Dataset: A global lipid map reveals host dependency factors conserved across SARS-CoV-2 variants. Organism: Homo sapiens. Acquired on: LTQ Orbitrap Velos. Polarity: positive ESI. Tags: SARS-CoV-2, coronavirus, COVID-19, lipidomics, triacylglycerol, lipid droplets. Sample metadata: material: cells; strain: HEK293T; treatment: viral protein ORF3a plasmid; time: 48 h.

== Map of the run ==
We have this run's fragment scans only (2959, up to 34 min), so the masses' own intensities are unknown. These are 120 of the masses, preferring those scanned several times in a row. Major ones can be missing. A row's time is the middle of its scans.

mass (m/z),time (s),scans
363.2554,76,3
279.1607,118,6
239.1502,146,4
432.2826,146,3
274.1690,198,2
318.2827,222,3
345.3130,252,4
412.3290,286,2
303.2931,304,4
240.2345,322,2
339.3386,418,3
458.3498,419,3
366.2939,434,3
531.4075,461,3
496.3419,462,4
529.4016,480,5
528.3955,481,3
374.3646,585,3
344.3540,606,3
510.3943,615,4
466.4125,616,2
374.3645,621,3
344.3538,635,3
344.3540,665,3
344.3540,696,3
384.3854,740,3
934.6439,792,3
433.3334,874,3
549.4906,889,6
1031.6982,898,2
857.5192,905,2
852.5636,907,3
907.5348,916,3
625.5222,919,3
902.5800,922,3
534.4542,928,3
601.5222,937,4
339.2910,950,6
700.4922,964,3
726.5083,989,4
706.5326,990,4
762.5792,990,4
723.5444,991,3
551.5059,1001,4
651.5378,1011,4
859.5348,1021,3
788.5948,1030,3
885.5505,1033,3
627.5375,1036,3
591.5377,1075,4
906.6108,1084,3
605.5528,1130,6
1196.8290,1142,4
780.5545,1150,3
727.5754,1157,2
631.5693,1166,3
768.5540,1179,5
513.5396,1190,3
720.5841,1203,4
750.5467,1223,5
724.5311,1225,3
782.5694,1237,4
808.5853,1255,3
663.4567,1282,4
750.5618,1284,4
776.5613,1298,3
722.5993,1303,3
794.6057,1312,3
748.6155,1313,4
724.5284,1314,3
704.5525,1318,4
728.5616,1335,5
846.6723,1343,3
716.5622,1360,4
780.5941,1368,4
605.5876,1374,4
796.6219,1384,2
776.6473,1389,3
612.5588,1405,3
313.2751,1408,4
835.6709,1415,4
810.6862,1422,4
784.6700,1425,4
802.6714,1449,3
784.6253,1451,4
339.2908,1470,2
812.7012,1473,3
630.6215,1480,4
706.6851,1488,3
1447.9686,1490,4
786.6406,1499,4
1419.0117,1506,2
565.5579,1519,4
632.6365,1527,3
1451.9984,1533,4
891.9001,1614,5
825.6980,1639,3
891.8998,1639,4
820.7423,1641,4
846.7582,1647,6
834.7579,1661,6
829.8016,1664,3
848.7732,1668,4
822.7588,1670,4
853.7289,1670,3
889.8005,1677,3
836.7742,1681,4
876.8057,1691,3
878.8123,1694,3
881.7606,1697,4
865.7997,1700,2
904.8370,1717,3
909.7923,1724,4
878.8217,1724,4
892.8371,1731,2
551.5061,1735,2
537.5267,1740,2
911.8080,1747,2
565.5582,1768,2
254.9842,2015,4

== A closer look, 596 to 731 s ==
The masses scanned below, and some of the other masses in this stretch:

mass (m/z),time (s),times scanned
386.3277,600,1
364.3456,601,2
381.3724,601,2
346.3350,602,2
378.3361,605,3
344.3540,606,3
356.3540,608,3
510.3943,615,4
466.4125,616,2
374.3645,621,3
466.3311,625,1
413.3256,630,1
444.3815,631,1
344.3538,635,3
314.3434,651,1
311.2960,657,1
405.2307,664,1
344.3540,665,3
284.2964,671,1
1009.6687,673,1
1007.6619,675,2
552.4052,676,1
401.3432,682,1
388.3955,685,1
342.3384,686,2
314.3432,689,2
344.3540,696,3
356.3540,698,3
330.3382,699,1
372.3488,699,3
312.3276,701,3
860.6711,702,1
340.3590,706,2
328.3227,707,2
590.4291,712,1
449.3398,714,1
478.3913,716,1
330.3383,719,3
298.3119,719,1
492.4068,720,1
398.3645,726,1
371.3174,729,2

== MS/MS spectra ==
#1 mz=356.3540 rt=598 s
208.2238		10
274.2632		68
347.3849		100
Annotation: Ion formula C22H46NO2+; adduct and structure open.

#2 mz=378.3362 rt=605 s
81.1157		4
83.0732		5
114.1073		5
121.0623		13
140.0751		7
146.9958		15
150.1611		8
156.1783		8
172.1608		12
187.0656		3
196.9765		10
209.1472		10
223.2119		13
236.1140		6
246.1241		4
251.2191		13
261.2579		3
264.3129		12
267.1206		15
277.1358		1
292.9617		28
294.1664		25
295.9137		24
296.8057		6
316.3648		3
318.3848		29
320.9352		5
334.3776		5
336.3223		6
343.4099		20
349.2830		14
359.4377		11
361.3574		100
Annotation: Ion formula C22H45NNaO2+; adduct and structure open. Another ion of the same compound would help confirm this. Some main peaks are unassigned, so the spectrum may be mixed.

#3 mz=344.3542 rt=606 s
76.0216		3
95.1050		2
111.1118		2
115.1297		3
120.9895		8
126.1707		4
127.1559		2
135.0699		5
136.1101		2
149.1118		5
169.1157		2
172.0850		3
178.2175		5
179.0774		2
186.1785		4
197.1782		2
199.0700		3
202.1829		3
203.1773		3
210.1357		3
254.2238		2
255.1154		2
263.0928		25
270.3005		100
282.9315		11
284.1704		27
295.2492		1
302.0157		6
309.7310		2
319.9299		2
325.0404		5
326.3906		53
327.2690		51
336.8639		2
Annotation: Tentative composition C21H46NO2+. This scan alone may not settle the call. Some main peaks are unassigned, so the spectrum may be mixed.

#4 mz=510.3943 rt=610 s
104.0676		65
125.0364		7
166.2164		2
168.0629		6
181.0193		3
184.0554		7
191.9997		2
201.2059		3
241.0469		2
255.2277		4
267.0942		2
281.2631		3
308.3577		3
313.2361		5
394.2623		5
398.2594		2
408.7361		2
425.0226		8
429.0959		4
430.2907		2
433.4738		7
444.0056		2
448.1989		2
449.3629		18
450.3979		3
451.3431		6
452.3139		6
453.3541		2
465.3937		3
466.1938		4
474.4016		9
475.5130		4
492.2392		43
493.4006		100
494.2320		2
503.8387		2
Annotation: Tentative composition C26H57NO6P+. Some main peaks are unassigned, so the spectrum may be mixed.

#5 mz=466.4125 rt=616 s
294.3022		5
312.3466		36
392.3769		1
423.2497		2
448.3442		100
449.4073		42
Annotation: Ion formula C25H56NO6+; adduct and structure open. This scan alone may not settle the call. Some main peaks are unassigned, so the spectrum may be mixed.

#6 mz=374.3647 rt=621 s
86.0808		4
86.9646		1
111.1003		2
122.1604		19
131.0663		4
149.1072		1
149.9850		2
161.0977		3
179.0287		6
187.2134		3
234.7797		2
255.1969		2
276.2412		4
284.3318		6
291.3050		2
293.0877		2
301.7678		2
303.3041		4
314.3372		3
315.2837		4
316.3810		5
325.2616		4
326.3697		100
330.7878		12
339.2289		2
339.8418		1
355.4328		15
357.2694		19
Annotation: Tentative composition C22H48NO3+. This scan alone may not settle the call. Some main peaks are unassigned, so the spectrum may be mixed.

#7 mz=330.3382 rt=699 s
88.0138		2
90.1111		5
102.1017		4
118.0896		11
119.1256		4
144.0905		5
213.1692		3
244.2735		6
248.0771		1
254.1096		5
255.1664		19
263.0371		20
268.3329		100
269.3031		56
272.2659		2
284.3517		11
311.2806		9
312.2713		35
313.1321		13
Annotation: Tentative composition C20H44NO2+. Some main peaks are unassigned, so the spectrum may be mixed.

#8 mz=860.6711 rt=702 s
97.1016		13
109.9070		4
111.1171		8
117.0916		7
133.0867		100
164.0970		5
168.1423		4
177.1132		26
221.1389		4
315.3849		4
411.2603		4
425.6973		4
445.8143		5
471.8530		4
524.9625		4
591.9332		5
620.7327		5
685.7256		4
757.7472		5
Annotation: [M+NH4]+ of C44H90O14; a weak lead is CCCCCCCCCCCCCCCCCCOCCOCCOCCOCCOCCOCCOCCOCCOCCOCCOCCOCCOCCO or something close to it. Confidence 0.51. Class: Organooxygen compounds.
Peaks:
  97.1016 C7H13+
  111.1171 C8H15+
  117.0916 C6H13O2+
  133.0867 C6H13O3+
  177.1132 C8H17O4+
  221.1389 C10H21O5+
  411.2603 C19H39O9+

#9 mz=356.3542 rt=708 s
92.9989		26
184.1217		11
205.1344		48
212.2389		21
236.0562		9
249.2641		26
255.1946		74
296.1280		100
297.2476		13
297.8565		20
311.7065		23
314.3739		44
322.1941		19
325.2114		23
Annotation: Ion formula C22H46NO2+; adduct and structure open.

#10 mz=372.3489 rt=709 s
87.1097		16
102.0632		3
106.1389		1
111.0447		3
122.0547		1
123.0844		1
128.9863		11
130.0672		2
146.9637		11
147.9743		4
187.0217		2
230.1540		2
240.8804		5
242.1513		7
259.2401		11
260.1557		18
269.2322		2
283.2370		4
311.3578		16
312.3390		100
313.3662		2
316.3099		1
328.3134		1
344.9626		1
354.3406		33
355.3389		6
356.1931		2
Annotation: Ion formula C22H46NO3+; adduct and structure open.

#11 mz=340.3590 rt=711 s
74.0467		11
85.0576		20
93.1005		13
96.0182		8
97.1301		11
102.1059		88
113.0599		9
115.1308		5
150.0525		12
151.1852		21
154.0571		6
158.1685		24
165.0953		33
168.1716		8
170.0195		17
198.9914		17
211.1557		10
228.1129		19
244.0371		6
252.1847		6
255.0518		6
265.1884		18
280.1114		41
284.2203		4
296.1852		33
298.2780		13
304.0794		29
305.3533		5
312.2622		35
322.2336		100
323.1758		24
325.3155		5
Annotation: Tentative composition C22H46NO+. This scan alone may not settle the call. Some main peaks are unassigned, so the spectrum may be mixed.

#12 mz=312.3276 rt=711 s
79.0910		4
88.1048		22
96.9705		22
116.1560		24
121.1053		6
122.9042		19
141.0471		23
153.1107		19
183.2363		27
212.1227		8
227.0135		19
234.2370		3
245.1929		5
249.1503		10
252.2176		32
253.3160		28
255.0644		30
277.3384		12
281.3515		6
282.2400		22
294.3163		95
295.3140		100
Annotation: Tentative composition C20H42NO+. Some main peaks are unassigned, so the spectrum may be mixed.

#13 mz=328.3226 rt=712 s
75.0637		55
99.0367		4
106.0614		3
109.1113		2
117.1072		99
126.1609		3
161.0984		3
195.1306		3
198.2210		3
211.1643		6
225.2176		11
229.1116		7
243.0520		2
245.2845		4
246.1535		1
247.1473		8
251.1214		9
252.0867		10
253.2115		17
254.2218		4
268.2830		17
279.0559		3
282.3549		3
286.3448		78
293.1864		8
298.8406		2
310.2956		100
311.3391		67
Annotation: Tentative composition C20H42NO2+. Some main peaks are unassigned, so the spectrum may be mixed.

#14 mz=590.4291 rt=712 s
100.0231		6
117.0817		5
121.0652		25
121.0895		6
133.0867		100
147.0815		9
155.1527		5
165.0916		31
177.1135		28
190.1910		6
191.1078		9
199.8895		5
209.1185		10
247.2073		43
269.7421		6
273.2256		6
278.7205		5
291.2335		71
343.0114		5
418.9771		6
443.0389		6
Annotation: [M+NH4]+ of C31H56O9; a weak lead is CCCCCCCCCc1ccc(OCCOCCOCCOCCOCCOCCOCCOCCO)cc1 or something close to it. Confidence 0.52.
Peaks:
  121.0652 C8H9O+
  147.0815 C10H11O+
  165.0916 C10H13O2+
  191.1078 C12H15O2+
  209.1185 C12H17O3+
  247.2073 C17H27O+
  291.2335 C19H31O2+
Candidates for C31H56O9 [M+NH4]+, with the chance of each:
  CCCCCCCCCc1ccc(OCCOCCOCCOCCOCCOCCOCCOCCO)cc1: 0.34
  CCC(C)CCC(CC)c1ccc(OCCOCCOCCOCCOCCOCCOCCOCCO)cc1: 0.04
  CCCCCCC(C)(C)c1ccc(OCCOCCOCCOCCOCCOCCOCCOCCO)cc1: 0.04
  CCCCC(CCCC)c1ccc(OCCOCCOCCOCCOCCOCCOCCOCCO)cc1: 0.03
  other: 0.55

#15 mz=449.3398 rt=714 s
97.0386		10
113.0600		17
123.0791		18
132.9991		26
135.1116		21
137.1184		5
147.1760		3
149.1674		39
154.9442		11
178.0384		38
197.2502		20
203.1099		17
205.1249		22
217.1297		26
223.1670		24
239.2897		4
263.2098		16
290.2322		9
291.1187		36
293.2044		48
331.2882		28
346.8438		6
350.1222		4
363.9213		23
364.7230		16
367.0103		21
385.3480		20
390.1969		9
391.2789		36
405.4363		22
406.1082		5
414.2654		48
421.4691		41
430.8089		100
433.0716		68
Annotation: Tentative composition C26H45N2O4+. This scan alone may not settle the call. Some main peaks are unassigned, so the spectrum may be mixed.

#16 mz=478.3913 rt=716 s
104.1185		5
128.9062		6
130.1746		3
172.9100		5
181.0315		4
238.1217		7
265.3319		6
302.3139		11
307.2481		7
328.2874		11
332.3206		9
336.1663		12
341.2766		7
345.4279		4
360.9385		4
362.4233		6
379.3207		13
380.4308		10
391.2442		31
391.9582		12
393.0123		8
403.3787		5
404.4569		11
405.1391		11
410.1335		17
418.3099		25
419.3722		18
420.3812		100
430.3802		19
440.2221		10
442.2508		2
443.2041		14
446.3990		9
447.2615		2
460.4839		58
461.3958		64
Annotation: Tentative composition C29H52NO4+. Some main peaks are unassigned, so the spectrum may be mixed.

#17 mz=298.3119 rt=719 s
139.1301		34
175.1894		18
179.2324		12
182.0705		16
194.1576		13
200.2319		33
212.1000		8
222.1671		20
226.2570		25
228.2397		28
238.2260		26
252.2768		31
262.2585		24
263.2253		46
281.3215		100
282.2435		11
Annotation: Tentative composition C19H40NO+. Some main peaks are unassigned, so the spectrum may be mixed.

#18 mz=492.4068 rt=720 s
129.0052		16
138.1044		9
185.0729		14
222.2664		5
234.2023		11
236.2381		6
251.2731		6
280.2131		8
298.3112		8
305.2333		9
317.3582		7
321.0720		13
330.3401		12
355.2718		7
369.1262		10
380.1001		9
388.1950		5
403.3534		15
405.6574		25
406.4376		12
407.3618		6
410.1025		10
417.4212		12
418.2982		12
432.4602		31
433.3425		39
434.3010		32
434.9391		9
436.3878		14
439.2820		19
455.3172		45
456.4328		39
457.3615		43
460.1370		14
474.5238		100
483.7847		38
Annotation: Tentative composition C30H54NO4+. Some main peaks are unassigned, so the spectrum may be mixed.

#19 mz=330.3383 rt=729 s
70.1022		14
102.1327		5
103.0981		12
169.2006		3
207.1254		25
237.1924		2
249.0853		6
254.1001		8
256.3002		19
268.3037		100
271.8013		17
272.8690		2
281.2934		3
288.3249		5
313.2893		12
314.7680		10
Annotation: Ion formula C20H44NO2+; adduct and structure open. Some main peaks are unassigned, so the spectrum may be mixed.

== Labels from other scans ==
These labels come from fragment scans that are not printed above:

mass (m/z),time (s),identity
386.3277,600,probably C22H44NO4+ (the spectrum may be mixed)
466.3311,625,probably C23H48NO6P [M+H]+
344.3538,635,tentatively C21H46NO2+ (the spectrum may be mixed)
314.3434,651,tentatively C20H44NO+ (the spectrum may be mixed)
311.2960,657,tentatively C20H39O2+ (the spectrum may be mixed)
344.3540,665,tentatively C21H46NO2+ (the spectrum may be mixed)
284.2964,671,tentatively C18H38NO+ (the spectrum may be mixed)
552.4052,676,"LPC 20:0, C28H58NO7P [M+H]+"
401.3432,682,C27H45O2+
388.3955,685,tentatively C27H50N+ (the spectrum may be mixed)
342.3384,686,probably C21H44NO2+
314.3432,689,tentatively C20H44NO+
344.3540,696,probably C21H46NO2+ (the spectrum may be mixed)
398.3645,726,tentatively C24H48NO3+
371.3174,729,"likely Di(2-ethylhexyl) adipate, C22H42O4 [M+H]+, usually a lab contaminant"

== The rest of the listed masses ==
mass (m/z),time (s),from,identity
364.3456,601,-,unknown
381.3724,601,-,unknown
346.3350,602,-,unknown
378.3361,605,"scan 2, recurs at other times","probably C22H45NNaO2+ (the spectrum may be mixed) (perhaps background, or a peak's tail)"
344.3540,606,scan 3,tentatively C21H46NO2+ (the spectrum may be mixed)
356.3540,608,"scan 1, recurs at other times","probably C22H46NO2+ (perhaps background, or a peak's tail)"
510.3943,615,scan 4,tentatively C26H57NO6P+ (the spectrum may be mixed)
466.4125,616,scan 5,probably C25H56NO6+ (the spectrum may be mixed)
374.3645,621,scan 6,tentatively C22H48NO3+ (the spectrum may be mixed)
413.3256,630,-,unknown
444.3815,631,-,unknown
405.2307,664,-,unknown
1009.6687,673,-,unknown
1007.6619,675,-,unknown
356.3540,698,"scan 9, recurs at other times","probably C22H46NO2+ (perhaps background, or a peak's tail)"
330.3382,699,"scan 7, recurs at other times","tentatively C20H44NO2+ (the spectrum may be mixed) (perhaps background, or a peak's tail)"
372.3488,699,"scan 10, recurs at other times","probably C22H46NO3+ (perhaps background, or a peak's tail)"
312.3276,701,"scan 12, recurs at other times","tentatively C20H42NO+ (the spectrum may be mixed) (perhaps background, or a peak's tail)"
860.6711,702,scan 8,"tentatively CCCCCCCCCCCCCCCCCCOCCOCCOCCOCCOCCOCCOCCOCCOCCOCCOCCOCCOCCO or an isomer, C44H90O14 [M+NH4]+, usually a lab contaminant"
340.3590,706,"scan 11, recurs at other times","tentatively C22H46NO+ (the spectrum may be mixed) (perhaps background, or a peak's tail)"
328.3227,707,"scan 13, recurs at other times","tentatively C20H42NO2+ (the spectrum may be mixed) (perhaps background, or a peak's tail)"
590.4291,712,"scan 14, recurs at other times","tentatively CCCCCCCCCc1ccc(OCCOCCOCCOCCOCCOCCOCCOCCO)cc1 or an isomer, C31H56O9 [M+NH4]+, usually a lab contaminant (perhaps background, or a peak's tail)"
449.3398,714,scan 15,tentatively C26H45N2O4+ (the spectrum may be mixed)
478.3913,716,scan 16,tentatively C29H52NO4+ (the spectrum may be mixed)
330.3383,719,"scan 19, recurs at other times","probably C20H44NO2+ (the spectrum may be mixed) (perhaps background, or a peak's tail)"
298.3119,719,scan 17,tentatively C19H40NO+ (the spectrum may be mixed)
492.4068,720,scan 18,tentatively C30H54NO4+ (the spectrum may be mixed)